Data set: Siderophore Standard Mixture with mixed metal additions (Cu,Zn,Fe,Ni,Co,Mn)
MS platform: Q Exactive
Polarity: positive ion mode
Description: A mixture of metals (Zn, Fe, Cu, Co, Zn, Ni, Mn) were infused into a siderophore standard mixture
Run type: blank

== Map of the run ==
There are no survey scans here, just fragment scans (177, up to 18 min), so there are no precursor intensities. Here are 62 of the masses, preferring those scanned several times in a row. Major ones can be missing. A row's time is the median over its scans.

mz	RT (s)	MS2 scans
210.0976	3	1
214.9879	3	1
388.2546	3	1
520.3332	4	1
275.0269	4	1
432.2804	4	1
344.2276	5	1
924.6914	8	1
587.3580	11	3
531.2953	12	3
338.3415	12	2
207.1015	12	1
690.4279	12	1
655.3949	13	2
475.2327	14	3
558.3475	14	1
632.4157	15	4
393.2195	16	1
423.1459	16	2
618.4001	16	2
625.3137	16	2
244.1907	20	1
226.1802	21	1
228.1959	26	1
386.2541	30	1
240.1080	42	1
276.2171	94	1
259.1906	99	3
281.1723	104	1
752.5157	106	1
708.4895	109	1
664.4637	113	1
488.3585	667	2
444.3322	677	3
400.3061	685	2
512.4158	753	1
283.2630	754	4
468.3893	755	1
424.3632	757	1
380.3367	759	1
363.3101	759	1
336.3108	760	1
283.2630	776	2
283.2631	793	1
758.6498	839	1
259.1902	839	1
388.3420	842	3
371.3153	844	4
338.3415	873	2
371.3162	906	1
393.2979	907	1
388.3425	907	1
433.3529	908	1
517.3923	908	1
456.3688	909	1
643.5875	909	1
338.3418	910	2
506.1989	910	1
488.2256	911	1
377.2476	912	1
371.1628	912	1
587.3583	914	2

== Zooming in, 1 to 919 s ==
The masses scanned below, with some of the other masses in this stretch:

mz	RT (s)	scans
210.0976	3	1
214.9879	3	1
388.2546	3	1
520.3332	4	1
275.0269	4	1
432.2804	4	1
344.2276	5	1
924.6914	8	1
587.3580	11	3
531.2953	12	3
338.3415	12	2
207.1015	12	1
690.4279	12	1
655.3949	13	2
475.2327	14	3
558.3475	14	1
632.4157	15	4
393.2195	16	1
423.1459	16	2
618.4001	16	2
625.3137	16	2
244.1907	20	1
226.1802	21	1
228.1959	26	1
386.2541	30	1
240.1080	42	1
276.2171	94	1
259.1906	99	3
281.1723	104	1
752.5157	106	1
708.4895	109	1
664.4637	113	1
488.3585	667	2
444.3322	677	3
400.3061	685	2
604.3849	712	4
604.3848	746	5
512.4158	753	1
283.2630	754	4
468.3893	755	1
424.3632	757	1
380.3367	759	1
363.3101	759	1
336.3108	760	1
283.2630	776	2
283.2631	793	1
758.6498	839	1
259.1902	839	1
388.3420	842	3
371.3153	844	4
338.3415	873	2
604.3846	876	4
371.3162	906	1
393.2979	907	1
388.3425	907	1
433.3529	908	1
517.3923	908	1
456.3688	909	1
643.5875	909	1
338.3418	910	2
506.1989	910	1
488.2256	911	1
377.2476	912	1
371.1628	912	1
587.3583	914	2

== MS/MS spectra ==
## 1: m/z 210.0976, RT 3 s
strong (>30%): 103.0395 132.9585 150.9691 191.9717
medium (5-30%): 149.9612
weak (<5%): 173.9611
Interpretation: Likely formula C7H12O6 ([M+NH4]+, ion C7H16NO6+). Some main peaks are unassigned, so the spectrum may be mixed.

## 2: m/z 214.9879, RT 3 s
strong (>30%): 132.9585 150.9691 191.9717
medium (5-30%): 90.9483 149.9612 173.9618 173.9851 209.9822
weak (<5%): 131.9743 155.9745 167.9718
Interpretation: Reads as inorganic or metal-containing ion.

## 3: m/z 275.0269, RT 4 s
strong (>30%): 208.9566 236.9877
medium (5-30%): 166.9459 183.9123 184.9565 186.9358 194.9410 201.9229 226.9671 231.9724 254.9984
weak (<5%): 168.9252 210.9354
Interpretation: Reads as inorganic or metal-containing ion.

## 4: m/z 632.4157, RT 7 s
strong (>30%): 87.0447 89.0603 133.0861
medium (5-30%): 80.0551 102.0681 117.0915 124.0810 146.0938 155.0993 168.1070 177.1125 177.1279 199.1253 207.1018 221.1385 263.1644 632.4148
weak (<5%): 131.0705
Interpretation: Formula candidates: C36H58NO8+, score 0.72. Under C36H58NO8+: assigned ions: 263.1644 C16H23O3+, 207.1018 C12H15O3+, 177.1279 C12H17O+, 131.0705 C6H11O3+, 117.0915 C6H13O2+, 87.0447 C4H7O2+.

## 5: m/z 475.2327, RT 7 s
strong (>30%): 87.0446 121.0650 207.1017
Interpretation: Tentative composition C26H35O8+.
Candidates for C26H34O8 [M+H]+, with the chance of each: Cc1cc(CCC(=O)OCCOCCOCCOC(=O)CCc2ccc(O)c(C)c2)ccc1O (0.23) | COc1ccc(CCC(=O)OCCOCCOCCOC(=O)CCc2ccc(OC)cc2)cc1 (in silico) (0.05) | none of these (0.72)
Peaks: 87.0446 = C4H7O2+ | 121.0650 = C8H9O+ | 207.1017 = C12H15O3+

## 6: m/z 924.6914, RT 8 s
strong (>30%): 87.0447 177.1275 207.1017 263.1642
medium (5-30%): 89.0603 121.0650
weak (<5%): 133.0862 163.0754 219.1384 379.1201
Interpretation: Small ions: 121.0650 C8H9O+, 89.0603 C4H9O2+, 87.0447 C4H7O2+.

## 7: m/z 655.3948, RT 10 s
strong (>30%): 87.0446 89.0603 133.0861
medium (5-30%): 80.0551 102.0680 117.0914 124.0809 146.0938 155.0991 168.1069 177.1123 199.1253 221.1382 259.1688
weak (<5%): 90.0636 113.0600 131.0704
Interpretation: Small ions: 133.0861 C6H13O3+, 117.0914 C6H13O2+, 89.0603 C4H9O2+, 87.0446 C4H7O2+. Often a marker: 133.0861 (polyethylene glycol unit), 89.0603 (polyethylene glycol unit); isomers are possible.

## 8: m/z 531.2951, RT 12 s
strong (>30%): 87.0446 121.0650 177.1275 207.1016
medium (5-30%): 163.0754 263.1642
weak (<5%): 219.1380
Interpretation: Likely Cc1cc(CCC(=O)OCCOCCOCCOC(=O)CCc2cc(C)c(O)c(C(C)(C)C)c2)ccc1O (C30H42O8, [M+H]+). Likely class: Benzene and substituted derivatives.
Candidates for C30H42O8 [M+H]+, with the chance of each: Cc1cc(CCC(=O)OCCOCCOCCOC(=O)CCc2cc(C)c(O)c(C(C)(C)C)c2)ccc1O (0.72) | none of these (0.28)
Peaks: 87.0446 = C4H7O2+ | 121.0650 = C8H9O+ (*Cc1ccc(O)c(C)c1) | 163.0754 = C10H11O2+ (*C(=O)CCc1ccc(O)c(C)c1) | 177.1275 = C12H17O+ (*Cc1cc(C)c(O)c(C(C)(C)C)c1) | 207.1016 = C12H15O3+ (*CCOC(=O)CCc1ccc(O)c(C)c1) | 219.1380 = C14H19O2+ (*C(=O)CCc1cc(C)c(O)c(C(C)(C)C)c1) | 263.1642 = C16H23O3+ (*CCOC(=O)CCc1cc(C)c(O)c(C(C)(C)C)c1)

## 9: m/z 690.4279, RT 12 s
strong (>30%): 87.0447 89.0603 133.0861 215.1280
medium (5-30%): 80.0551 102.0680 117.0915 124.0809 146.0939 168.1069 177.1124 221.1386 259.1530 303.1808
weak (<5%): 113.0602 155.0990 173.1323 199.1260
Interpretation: Small ions: 133.0861 C6H13O3+, 117.0915 C6H13O2+, 89.0603 C4H9O2+, 87.0447 C4H7O2+. Often a marker: 133.0861 (polyethylene glycol unit), 89.0603 (polyethylene glycol unit); isomers are possible.

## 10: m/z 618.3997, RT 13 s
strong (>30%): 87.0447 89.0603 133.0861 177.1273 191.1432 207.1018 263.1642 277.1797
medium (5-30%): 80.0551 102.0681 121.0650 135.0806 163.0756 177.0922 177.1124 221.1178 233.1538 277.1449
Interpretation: Likely formula C35H52O8 ([M+NH4]+, ion C35H56NO8+). Likely class: Benzene and substituted derivatives.
Candidates for C35H52O8 [M+NH4]+, with the chance of each: COc1c(C)cc(CCC(=O)OCCOCCOCCOC(=O)CCc2cc(C)c(O)c(C(C)(C)C)c2)cc1C(C)(C)C (0.06) | CCC(C)(C)c1cc(CCC(=O)OCCOCCOCCOC(=O)CCc2cc(C)c(O)c(C(C)(C)C)c2)cc(C)c1O (in silico) (0.05) | Cc1cc(CCC(=O)OCCOCCOCCOC(=O)CCc2cc(C(C)(C)C)c(O)c(C)c2C)cc(C(C)(C)C)c1O (in silico) (0.03) | none of these (0.86)
Peaks: 87.0447 = C4H7O2+ | 121.0650 = C8H9O+ | 135.0806 = C9H11O+ | 163.0756 = C10H11O2+ | 177.0922 = C11H13O2+ | 177.1273 = C12H17O+ | 191.1432 = C13H19O+ | 207.1018 = C12H15O3+ | 221.1178 = C13H17O3+ | 233.1538 = C15H21O2+ | 263.1642 = C16H23O3+ | 277.1449 = C16H21O4+

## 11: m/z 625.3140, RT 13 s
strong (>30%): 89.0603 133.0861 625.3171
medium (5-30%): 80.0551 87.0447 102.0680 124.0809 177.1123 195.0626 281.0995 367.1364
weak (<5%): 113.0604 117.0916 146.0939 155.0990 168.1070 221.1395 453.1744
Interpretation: Likely Cc1cc(CCC(=O)OCCOCCOCCOC(=O)CCc2cc(C)c(O)c(C(C)(C)C)c2)cc(C(C)(C)C)c1O (C34H50O8, [M+K]+). Likely class: Benzene and substituted derivatives. Another ion of the same compound would help confirm this.
Peaks: 87.0447 = C4H7O2+ | 113.0604 = C6H9O2+ | 117.0916 = C6H13O2+ | 625.3171 = C34H50KO8+ precursor

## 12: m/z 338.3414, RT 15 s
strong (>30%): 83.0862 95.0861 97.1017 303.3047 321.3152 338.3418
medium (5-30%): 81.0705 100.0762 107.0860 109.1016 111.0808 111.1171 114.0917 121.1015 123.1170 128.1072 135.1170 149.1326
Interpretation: Likely formula C22H43NO ([M+H]+, ion C22H44NO+). Likely class: Fatty Acyls.
Peaks: 81.0705 = C6H9+ | 83.0862 = C6H11+ | 95.0861 = C7H11+ | 97.1017 = C7H13+ | 100.0762 = C5H10NO+ | 107.0860 = C8H11+ | 109.1016 = C8H13+ | 111.0808 = C7H11O+ | 111.1171 = C8H15+ | 114.0917 = C6H12NO+ | 121.1015 = C9H13+ | 123.1170 = C9H15+ | 128.1072 = C7H14NO+ | 135.1170 = C10H15+ | 149.1326 = C11H17+ | 303.3047 = C22H39+ loss of H2O + NH3 | 321.3152 = C22H41O+ loss of NH3 | 338.3418 = C22H44NO+ precursor

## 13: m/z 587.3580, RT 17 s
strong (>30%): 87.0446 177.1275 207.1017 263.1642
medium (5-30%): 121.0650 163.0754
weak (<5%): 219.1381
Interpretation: Comes out with scan 11, and together they fit one molecule, C34H50O8, as [M+K]+ there and [M+H]+ here. C34H50O8, [M+H]+, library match (level 2). SMILES Cc1cc(CCC(=O)OCCOCCOCCOC(=O)CCc2cc(C)c(O)c(C(C)(C)C)c2)cc(C(C)(C)C)c1O.
Peaks: 87.0446 = C4H7O2+ | 121.0650 = C8H9O+ | 163.0754 = C10H11O2+ | 177.1275 = C12H17O+ (*Cc1cc(C)c(O)c(C(C)(C)C)c1) | 207.1017 = C12H15O3+ | 219.1381 = C14H19O2+ (*C(=O)CCc1cc(C)c(O)c(C(C)(C)C)c1) | 263.1642 = C16H23O3+ (*CCOC(=O)CCc1cc(C)c(O)c(C(C)(C)C)c1)

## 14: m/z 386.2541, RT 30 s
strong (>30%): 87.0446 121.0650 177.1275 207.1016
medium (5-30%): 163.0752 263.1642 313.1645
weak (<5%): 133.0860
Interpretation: Likely Cc1cc(CCC(=O)OCCOCCOCCO)cc(C(C)(C)C)c1O (C20H32O6, [M+NH4]+). Likely class: Benzene and substituted derivatives.
Candidates for C20H32O6 [M+NH4]+, with the chance of each: Cc1cc(CCC(=O)OCCOCCOCCO)cc(C(C)(C)C)c1O (0.80) | none of these (0.20)
Peaks: 87.0446 = C4H7O2+ | 121.0650 = C8H9O+ | 163.0752 = C10H11O2+ | 177.1275 = C12H17O+ (*Cc1cc(C)c(O)c(C(C)(C)C)c1) | 207.1016 = C12H15O3+ | 313.1645 = C16H25O6+ (*c1cc(CCC(=O)OCCOCCOCCO)cc(C)c1O)

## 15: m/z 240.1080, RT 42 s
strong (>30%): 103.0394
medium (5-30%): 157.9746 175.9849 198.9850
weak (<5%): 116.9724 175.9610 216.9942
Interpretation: Small ions: 103.0394 C4H7O3+. Formula candidates: C8H18NO7+, score 0.08.

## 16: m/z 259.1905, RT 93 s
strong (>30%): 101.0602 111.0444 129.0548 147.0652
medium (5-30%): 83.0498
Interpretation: [M+H]+ of C14H26O4; probably Mono(2-ethylhexyl) adipate, CCCCC(CC)COC(=O)CCCCC(=O)O or a near isomer. Likely class: Fatty Acyls.
Candidates for C14H26O4 [M+H]+, with the chance of each: Mono(2-ethylhexyl) adipate, CCCCC(CC)COC(=O)CCCCC(=O)O (0.30) | Diisobutyl adipate, CC(C)COC(=O)CCCCC(=O)OCC(C)C (0.04) | none of these (0.66)
Peaks: 83.0498 = C5H7O+ | 101.0602 = C5H9O2+ | 111.0444 = C6H7O2+ | 129.0548 = C6H9O3+ | 147.0652 = C6H11O4+

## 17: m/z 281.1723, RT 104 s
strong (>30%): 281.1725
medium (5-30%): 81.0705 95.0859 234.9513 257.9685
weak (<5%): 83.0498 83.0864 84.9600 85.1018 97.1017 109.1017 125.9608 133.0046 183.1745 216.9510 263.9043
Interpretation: The ion is C14H26NaO4+. Another ion of the same compound would help confirm this.

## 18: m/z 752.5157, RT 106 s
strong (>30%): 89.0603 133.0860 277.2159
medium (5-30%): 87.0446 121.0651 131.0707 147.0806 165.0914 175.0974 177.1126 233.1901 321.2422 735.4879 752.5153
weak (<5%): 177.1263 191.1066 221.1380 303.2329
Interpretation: Tentatively CC(C)(C)CC(C)(C)c1ccc(OCCOCCOCCOCCOCCOCCOCCOCCOCCOCCOCCOCCO)cc1 (C38H70O13, [M+NH4]+). Likely class: Benzene and substituted derivatives.
Candidates for C38H70O13 [M+NH4]+, with the chance of each: CC(C)(C)CC(C)(C)c1ccc(OCCOCCOCCOCCOCCOCCOCCOCCOCCOCCOCCOCCO)cc1 (0.59) | CCCCCCCCc1ccc(OCCOCCOCCOCCOCCOCCOCCOCCOCCOCCOCCOCCO)cc1 (0.08) | none of these (0.33)
Peaks: 87.0446 = C4H7O2+ | 89.0603 = C4H9O2+ | 121.0651 = C8H9O+ | 131.0707 = C6H11O3+ | 133.0860 = C6H13O3+ | 147.0806 = C10H11O+ | 165.0914 = C10H13O2+ | 175.0974 = C8H15O4+ | 177.1126 = C8H17O4+ | 191.1066 = C12H15O2+ | 233.1901 = C16H25O+ | 752.5153 = C38H74NO13+ precursor

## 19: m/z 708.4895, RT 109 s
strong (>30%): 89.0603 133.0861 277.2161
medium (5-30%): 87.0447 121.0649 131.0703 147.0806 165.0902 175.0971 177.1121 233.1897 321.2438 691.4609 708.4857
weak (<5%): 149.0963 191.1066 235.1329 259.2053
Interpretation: Tentatively Octoxynol-11, CC(C)(C)CC(C)(C)c1ccc(OCCOCCOCCOCCOCCOCCOCCOCCOCCOCCOCCO)cc1 (C36H66O12, [M+NH4]+).
Candidates for C36H66O12 [M+NH4]+, with the chance of each: Octoxynol-11, CC(C)(C)CC(C)(C)c1ccc(OCCOCCOCCOCCOCCOCCOCCOCCOCCOCCOCCO)cc1 (0.58) | CCCCCCCCc1ccc(OCCOCCOCCOCCOCCOCCOCCOCCOCCOCCOCCO)cc1 (0.08) | none of these (0.34)
Peaks: 87.0447 = C4H7O2+ | 89.0603 = C4H9O2+ | 121.0649 = C8H9O+ | 131.0703 = C6H11O3+ | 133.0861 = C6H13O3+ | 147.0806 = C10H11O+ | 149.0963 = C10H13O+ | 175.0971 = C8H15O4+ | 177.1121 = C8H17O4+ | 191.1066 = C12H15O2+ | 277.2161 = C18H29O2+ | 321.2438 = C20H33O3+ | 708.4857 = C36H70NO12+ precursor

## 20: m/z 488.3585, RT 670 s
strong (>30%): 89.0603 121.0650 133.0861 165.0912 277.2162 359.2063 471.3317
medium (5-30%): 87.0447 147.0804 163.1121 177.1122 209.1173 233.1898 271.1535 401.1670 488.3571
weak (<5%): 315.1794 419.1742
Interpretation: Likely CC(C)(C)CC(C)(C)c1ccc(OCCOCCOCCOCCOCCOCCO)cc1 (C26H46O7, [M+NH4]+). Likely class: Benzene and substituted derivatives.
Candidates for C26H46O7 [M+NH4]+, with the chance of each: CC(C)(C)CC(C)(C)c1ccc(OCCOCCOCCOCCOCCOCCO)cc1 (0.78) | none of these (0.22)
Peaks: 87.0447 = C4H7O2+ | 121.0650 = C8H9O+ | 147.0804 = C10H11O+ | 163.1121 = C11H15O+ | 165.0912 = C10H13O2+ | 209.1173 = C12H17O3+ | 233.1898 = C16H25O+ (*CCOc1ccc(C(C)(C)CC(C)(C)C)cc1) | 471.3317 = C26H47O7+ loss of NH3 | 488.3571 = C26H50NO7+ precursor

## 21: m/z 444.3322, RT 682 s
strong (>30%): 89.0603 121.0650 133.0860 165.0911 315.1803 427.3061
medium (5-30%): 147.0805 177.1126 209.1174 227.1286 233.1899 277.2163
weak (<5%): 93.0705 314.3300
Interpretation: Likely CC(C)(C)CC(C)(C)c1ccc(OCCOCCOCCOCCOCCO)cc1 (C24H42O6, [M+NH4]+). Likely class: Benzene and substituted derivatives.
Candidates for C24H42O6 [M+NH4]+, with the chance of each: CC(C)(C)CC(C)(C)c1ccc(OCCOCCOCCOCCOCCO)cc1 (0.76) | none of these (0.24)
Peaks: 93.0705 = C7H9+ | 121.0650 = C8H9O+ | 147.0805 = C10H11O+ | 165.0911 = C10H13O2+ | 209.1174 = C12H17O3+ | 227.1286 = C12H19O4+ | 233.1899 = C16H25O+ (*CCOc1ccc(C(C)(C)CC(C)(C)C)cc1) | 315.1803 = C16H27O6+ (*c1ccc(OCCOCCOCCOCCOCCO)cc1) | 427.3061 = C24H43O6+ loss of NH3

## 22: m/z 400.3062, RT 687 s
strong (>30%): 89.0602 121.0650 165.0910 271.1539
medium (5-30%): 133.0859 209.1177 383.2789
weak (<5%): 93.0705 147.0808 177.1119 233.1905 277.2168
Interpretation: The ion is C22H42NO5+. Likely class: Benzene and substituted derivatives.
Peaks: 93.0705 = C7H9+ | 121.0650 = C8H9O+ | 147.0808 = C10H11O+ | 165.0910 = C10H13O2+ | 209.1177 = C12H17O3+

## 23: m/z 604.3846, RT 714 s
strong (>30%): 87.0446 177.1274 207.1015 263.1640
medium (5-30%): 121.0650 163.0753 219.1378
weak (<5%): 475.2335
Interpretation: Tentatively Cc1cc(CCC(=O)OCCOCCOCCOC(=O)CCc2cc(C)c(O)c(C(C)(C)C)c2)cc(C(C)(C)C)c1O (C34H50O8, [M+NH4]+). Likely class: Benzene and substituted derivatives.
Candidates for C34H50O8 [M+NH4]+, with the chance of each: Cc1cc(CCC(=O)OCCOCCOCCOC(=O)CCc2cc(C)c(O)c(C(C)(C)C)c2)cc(C(C)(C)C)c1O (0.67) | none of these (0.33)
Peaks: 87.0446 = C4H7O2+ | 121.0650 = C8H9O+ | 163.0753 = C10H11O2+ | 177.1274 = C12H17O+ | 207.1015 = C12H15O3+ | 219.1378 = C14H19O2+

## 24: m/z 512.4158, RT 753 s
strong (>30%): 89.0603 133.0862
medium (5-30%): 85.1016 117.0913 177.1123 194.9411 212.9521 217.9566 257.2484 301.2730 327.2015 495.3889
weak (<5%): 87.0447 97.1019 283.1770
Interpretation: [M+NH4]+ of C26H54O8; a weak lead is Dodecylheptaglycol, CCCCCCCCCCCCOCCOCCOCCOCCOCCOCCOCCO or something close to it. Likely class: Organooxygen compounds.
Peaks: 85.1016 = C6H13+ | 87.0447 = C4H7O2+ | 89.0603 = C4H9O2+ | 117.0913 = C6H13O2+ | 133.0862 = C6H13O3+ | 177.1123 = C8H17O4+ | 257.2484 = C16H33O2+ | 327.2015 = C14H31O8+

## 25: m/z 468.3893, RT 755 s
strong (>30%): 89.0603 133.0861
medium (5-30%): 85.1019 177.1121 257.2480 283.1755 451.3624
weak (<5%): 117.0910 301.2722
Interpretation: Likely formula C24H50O7 ([M+NH4]+, ion C24H54NO7+). Likely class: Organooxygen compounds.
Candidates for C24H50O7 [M+NH4]+, with the chance of each: Hexaethylene glycol monododecyl ether, CCCCCCCCCCCCOCCOCCOCCOCCOCCOCCO (0.38) | CCCCCCCCCCC(C)OCCOCCOCCOCCOCCOCCO (in silico) (0.05) | none of these (0.57)
Peaks: 85.1019 = C6H13+ | 257.2480 = C16H33O2+ | 283.1755 = C12H27O7+

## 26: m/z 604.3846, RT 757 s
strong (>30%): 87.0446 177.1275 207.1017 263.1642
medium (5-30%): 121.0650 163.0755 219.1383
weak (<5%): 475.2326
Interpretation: Tentatively Cc1cc(CCC(=O)OCCOCCOCCOC(=O)CCc2cc(C)c(O)c(C(C)(C)C)c2)cc(C(C)(C)C)c1O (C34H50O8, [M+NH4]+). Likely class: Benzene and substituted derivatives.
Candidates for C34H50O8 [M+NH4]+, with the chance of each: Cc1cc(CCC(=O)OCCOCCOCCOC(=O)CCc2cc(C)c(O)c(C(C)(C)C)c2)cc(C(C)(C)C)c1O (0.67) | none of these (0.33)
Peaks: 87.0446 = C4H7O2+ | 121.0650 = C8H9O+ | 163.0755 = C10H11O2+ | 177.1275 = C12H17O+ | 207.1017 = C12H15O3+ | 219.1383 = C14H19O2+ | 263.1642 = C16H23O3+

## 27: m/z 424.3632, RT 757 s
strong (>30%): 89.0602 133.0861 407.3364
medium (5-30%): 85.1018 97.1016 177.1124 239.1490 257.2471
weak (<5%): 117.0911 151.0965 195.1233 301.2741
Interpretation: [M+NH4]+ of C22H46O6; probably Laureth-5, CCCCCCCCCCCCOCCOCCOCCOCCOCCO or a near isomer. Likely class: Organooxygen compounds.
Peaks: 85.1018 = C6H13+ | 97.1016 = C7H13+ | 151.0965 = C6H15O4+ | 239.1490 = C10H23O6+

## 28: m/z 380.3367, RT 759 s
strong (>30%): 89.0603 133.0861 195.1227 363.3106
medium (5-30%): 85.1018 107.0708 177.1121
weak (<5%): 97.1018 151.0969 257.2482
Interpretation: [M+NH4]+ of C20H42O5; probably 3,6,9,12-Tetraoxatetracosan-1-ol, CCCCCCCCCCCCOCCOCCOCCOCCO or a near isomer. Likely class: Organooxygen compounds.
Peaks: 85.1018 = C6H13+ | 107.0708 = C4H11O3+ | 151.0969 = C6H15O4+ | 195.1227 = C8H19O5+ | 363.3106 = C20H43O5+ loss of NH3

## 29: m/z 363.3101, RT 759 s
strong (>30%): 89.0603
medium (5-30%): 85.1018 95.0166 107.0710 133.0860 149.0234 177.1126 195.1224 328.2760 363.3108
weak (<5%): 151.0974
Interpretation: Appears at about the same time as scan 28, and together they fit one molecule, C20H42O5, as [M+NH4]+ there and [M+H]+ here. [M+H]+ of C20H42O5; a weak lead is 3,6,9,12-Tetraoxatetracosan-1-ol, CCCCCCCCCCCCOCCOCCOCCOCCO or something close to it. Likely class: Organooxygen compounds.
Candidates for C20H42O5 [M+H]+, with the chance of each: 3,6,9,12-Tetraoxatetracosan-1-ol, CCCCCCCCCCCCOCCOCCOCCOCCO (0.30) | 2-[2-[2-[2-(3-methylundecoxy)ethoxy]ethoxy]ethoxy]ethanol, CCCCCCCCC(C)CCOCCOCCOCCOCCO (0.03) | none of these (0.67)
Peaks: 85.1018 = C6H13+ | 107.0710 = C4H11O3+ | 363.3108 = C20H43O5+ precursor

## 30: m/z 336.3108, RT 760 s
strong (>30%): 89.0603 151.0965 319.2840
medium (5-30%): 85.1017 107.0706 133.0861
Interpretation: [M+NH4]+ of C18H38O4; probably Triethylene Glycol Monododecyl Ether, CCCCCCCCCCCCOCCOCCOCCO or a near isomer. Likely class: Organooxygen compounds.
Peaks: 85.1017 = C6H13+ | 107.0706 = C4H11O3+ | 151.0965 = C6H15O4+

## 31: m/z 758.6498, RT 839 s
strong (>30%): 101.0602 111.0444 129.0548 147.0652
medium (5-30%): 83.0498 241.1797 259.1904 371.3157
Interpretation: Likely Di(2-ethylhexyl) adipate, CCCCC(CC)COC(=O)CCCCC(=O)OCC(CC)CCCC (C22H42O4, [2M+NH4]+). Likely class: Fatty Acyls. Another ion of the same compound would help confirm this.
Peaks: 83.0498 = C5H7O+ | 101.0602 = C5H9O2+ | 111.0444 = C6H7O2+ | 129.0548 = C6H9O3+ | 147.0652 = C6H11O4+ | 241.1797 = C14H25O3+ (*C(=O)CCCCC(=O)OCC(CC)CCCC) | 259.1904 = C14H27O4+ (*OC(=O)CCCCC(=O)OCC(CC)CCCC) | 371.3157 = C22H43O4+

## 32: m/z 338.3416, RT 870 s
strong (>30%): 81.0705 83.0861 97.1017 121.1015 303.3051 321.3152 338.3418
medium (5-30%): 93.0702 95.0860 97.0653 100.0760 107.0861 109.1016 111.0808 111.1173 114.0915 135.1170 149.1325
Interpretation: Likely formula C22H43NO ([M+H]+, ion C22H44NO+). Likely class: Fatty Acyls.
Peaks: 81.0705 = C6H9+ | 83.0861 = C6H11+ | 93.0702 = C7H9+ | 95.0860 = C7H11+ | 97.0653 = C6H9O+ | 97.1017 = C7H13+ | 100.0760 = C5H10NO+ | 107.0861 = C8H11+ | 109.1016 = C8H13+ | 111.0808 = C7H11O+ | 111.1173 = C8H15+ | 114.0915 = C6H12NO+ | 121.1015 = C9H13+ | 135.1170 = C10H15+ | 149.1325 = C11H17+ | 303.3051 = C22H39+ loss of H2O + NH3 | 321.3152 = C22H41O+ loss of NH3 | 338.3418 = C22H44NO+ precursor

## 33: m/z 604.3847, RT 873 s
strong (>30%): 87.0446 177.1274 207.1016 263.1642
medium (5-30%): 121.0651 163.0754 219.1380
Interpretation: Tentatively Cc1cc(CCC(=O)OCCOCCOCCOC(=O)CCc2cc(C)c(O)c(C(C)(C)C)c2)cc(C(C)(C)C)c1O (C34H50O8, [M+NH4]+). Likely class: Benzene and substituted derivatives.
Candidates for C34H50O8 [M+NH4]+, with the chance of each: Cc1cc(CCC(=O)OCCOCCOCCOC(=O)CCc2cc(C)c(O)c(C(C)(C)C)c2)cc(C(C)(C)C)c1O (0.67) | none of these (0.33)
Peaks: 87.0446 = C4H7O2+ | 121.0651 = C8H9O+ | 163.0754 = C10H11O2+ | 177.1274 = C12H17O+ | 207.1016 = C12H15O3+ | 219.1380 = C14H19O2+ | 263.1642 = C16H23O3+

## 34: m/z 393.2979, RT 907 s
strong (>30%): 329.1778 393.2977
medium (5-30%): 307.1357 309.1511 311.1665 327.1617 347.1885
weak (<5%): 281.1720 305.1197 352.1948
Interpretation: The ion is C22H42NaO4+. Another ion of the same compound would help confirm this.

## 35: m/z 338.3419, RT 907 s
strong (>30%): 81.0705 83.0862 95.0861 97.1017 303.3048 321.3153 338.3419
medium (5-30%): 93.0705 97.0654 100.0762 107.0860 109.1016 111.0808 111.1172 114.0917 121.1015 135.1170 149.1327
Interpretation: Likely formula C22H43NO ([M+H]+, ion C22H44NO+). Likely class: Fatty Acyls.
Peaks: 81.0705 = C6H9+ | 83.0862 = C6H11+ | 93.0705 = C7H9+ | 95.0861 = C7H11+ | 97.0654 = C6H9O+ | 97.1017 = C7H13+ | 100.0762 = C5H10NO+ | 107.0860 = C8H11+ | 109.1016 = C8H13+ | 111.0808 = C7H11O+ | 111.1172 = C8H15+ | 114.0917 = C6H12NO+ | 121.1015 = C9H13+ | 135.1170 = C10H15+ | 149.1327 = C11H17+ | 303.3048 = C22H39+ loss of H2O + NH3 | 321.3153 = C22H41O+ loss of NH3 | 338.3419 = C22H44NO+ precursor

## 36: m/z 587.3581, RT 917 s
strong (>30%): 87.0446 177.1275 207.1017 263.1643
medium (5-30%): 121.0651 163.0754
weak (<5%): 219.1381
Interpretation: Likely formula C34H50O8 ([M+H]+, ion C34H51O8+). Likely class: Benzene and substituted derivatives.
Peaks: 87.0446 = C4H7O2+ | 121.0651 = C8H9O+ | 163.0754 = C10H11O2+ | 177.1275 = C12H17O+ | 207.1017 = C12H15O3+ | 263.1643 = C16H23O3+

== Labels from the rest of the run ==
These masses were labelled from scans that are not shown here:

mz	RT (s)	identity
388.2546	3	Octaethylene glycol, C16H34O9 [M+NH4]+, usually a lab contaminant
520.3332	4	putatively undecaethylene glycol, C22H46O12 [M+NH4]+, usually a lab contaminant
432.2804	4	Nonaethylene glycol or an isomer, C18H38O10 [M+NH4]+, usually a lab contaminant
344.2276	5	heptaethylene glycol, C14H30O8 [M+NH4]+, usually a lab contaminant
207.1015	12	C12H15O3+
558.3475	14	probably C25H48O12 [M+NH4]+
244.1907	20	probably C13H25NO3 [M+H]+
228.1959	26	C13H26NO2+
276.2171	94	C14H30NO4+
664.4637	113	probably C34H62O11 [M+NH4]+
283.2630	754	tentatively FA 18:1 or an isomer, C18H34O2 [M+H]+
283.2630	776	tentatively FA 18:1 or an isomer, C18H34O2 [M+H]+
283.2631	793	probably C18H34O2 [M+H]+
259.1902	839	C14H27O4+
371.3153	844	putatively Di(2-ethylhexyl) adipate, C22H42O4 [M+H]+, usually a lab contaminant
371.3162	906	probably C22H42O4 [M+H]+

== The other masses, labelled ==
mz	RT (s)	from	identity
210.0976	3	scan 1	probably C7H12O6 [M+NH4]+ (the spectrum may be mixed)
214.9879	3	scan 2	probably an inorganic or metal-containing ion
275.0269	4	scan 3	probably an inorganic or metal-containing ion
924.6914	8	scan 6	unlabelled
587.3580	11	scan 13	putatively Cc1cc(CCC(=O)OCCOCCOCCOC(=O)CCc2cc(C)c(O)c(C(C)(C)C)c2)cc(C(C)(C)C)c1O, C34H50O8 [M+H]+, usually a lab contaminant
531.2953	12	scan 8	likely Cc1cc(CCC(=O)OCCOCCOCCOC(=O)CCc2cc(C)c(O)c(C(C)(C)C)c2)ccc1O, C30H42O8 [M+H]+, usually a lab contaminant
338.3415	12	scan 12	probably C22H43NO [M+H]+
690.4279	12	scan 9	unlabelled
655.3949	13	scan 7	unlabelled
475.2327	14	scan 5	tentatively C26H35O8+
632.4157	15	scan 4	unlabelled
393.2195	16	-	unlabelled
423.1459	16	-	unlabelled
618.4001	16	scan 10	probably C35H52O8 [M+NH4]+
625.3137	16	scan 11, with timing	probably [M+K]+ of the molecule that gives 587.3580 (C34H50O8), usually a lab contaminant
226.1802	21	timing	probably [M+H-H2O]+ of the molecule that gives 244.1907 (C13H25NO3)
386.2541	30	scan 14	likely Cc1cc(CCC(=O)OCCOCCOCCO)cc(C(C)(C)C)c1O, C20H32O6 [M+NH4]+, usually a lab contaminant
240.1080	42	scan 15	unlabelled
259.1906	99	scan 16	likely Mono(2-ethylhexyl) adipate or an isomer, C14H26O4 [M+H]+, usually a lab contaminant
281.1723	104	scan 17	probably C14H26NaO4+
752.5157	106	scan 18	tentatively CC(C)(C)CC(C)(C)c1ccc(OCCOCCOCCOCCOCCOCCOCCOCCOCCOCCOCCOCCO)cc1, C38H70O13 [M+NH4]+, usually a lab contaminant
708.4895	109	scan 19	tentatively Octoxynol-11, C36H66O12 [M+NH4]+, usually a lab contaminant
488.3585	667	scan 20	likely CC(C)(C)CC(C)(C)c1ccc(OCCOCCOCCOCCOCCOCCO)cc1, C26H46O7 [M+NH4]+, usually a lab contaminant
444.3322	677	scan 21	likely CC(C)(C)CC(C)(C)c1ccc(OCCOCCOCCOCCOCCO)cc1, C24H42O6 [M+NH4]+, usually a lab contaminant
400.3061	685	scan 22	C22H42NO5+
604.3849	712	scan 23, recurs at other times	tentatively Cc1cc(CCC(=O)OCCOCCOCCOC(=O)CCc2cc(C)c(O)c(C(C)(C)C)c2)cc(C(C)(C)C)c1O, C34H50O8 [M+NH4]+, usually a lab contaminant (perhaps background, or a peak's tail)
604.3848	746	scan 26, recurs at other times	tentatively Cc1cc(CCC(=O)OCCOCCOCCOC(=O)CCc2cc(C)c(O)c(C(C)(C)C)c2)cc(C(C)(C)C)c1O, C34H50O8 [M+NH4]+, usually a lab contaminant (perhaps background, or a peak's tail)
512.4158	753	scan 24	tentatively Dodecylheptaglycol or an isomer, C26H54O8 [M+NH4]+, usually a lab contaminant
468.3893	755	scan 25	probably C24H50O7 [M+NH4]+, in a PEG-type series, so probably a contaminant
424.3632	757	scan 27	likely Laureth-5 or an isomer, C22H46O6 [M+NH4]+, usually a lab contaminant
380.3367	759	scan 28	likely 3,6,9,12-Tetraoxatetracosan-1-ol or an isomer, C20H42O5 [M+NH4]+, usually a lab contaminant
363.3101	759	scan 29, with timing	probably [M+H]+ of the molecule that gives 380.3367 (likely 3,6,9,12-Tetraoxatetracosan-1-ol or an isomer), usually a lab contaminant
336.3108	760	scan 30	likely Triethylene Glycol Monododecyl Ether or an isomer, C18H38O4 [M+NH4]+, usually a lab contaminant
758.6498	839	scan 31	likely Di(2-ethylhexyl) adipate, C22H42O4 [2M+NH4]+, usually a lab contaminant
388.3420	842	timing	probably [M+NH4]+ of the molecule that gives 371.3153 (putatively Di(2-ethylhexyl) adipate), usually a lab contaminant
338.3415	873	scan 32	probably C22H43NO [M+H]+
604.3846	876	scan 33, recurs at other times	tentatively Cc1cc(CCC(=O)OCCOCCOCCOC(=O)CCc2cc(C)c(O)c(C(C)(C)C)c2)cc(C(C)(C)C)c1O, C34H50O8 [M+NH4]+, usually a lab contaminant (perhaps background, or a peak's tail)
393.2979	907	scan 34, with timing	probably [M+Na]+ of the molecule that gives 371.3162 (C22H42O4)
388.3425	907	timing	probably [M+NH4]+ of the molecule that gives 371.3162 (C22H42O4)
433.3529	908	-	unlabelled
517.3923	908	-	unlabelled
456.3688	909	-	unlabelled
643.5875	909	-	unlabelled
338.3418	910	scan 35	probably C22H43NO [M+H]+
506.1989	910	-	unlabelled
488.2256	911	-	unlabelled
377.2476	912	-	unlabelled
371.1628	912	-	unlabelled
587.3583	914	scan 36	probably C34H50O8 [M+H]+

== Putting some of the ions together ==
- At 11 s, 2 masses probably come from one molecule, putatively Cc1cc(CCC(=O)OCCOCCOCCOC(=O)CCc2cc(C)c(O)c(C(C)(C)C)c2)cc(C(C)(C)C)c1O (C34H50O8), usually a lab contaminant: 587.3580 [M+H]+ and 625.3137 [M+K]+.
- At 20 s, 2 masses probably come from one molecule, C13H25NO3: 244.1907 [M+H]+ and 226.1802 [M+H-H2O]+.
- At 759 s, 2 masses probably come from one molecule, likely 3,6,9,12-Tetraoxatetracosan-1-ol or an isomer (C20H42O5), usually a lab contaminant: 380.3367 [M+NH4]+ and 363.3101 [M+H]+.
- At 844 s, 2 masses probably come from one molecule, putatively Di(2-ethylhexyl) adipate (C22H42O4), usually a lab contaminant: 371.3153 [M+H]+ and 388.3420 [M+NH4]+.
- At 906 s, 3 masses probably come from one molecule, C22H42O4: 371.3162 [M+H]+, 393.2979 [M+Na]+ and 388.3425 [M+NH4]+.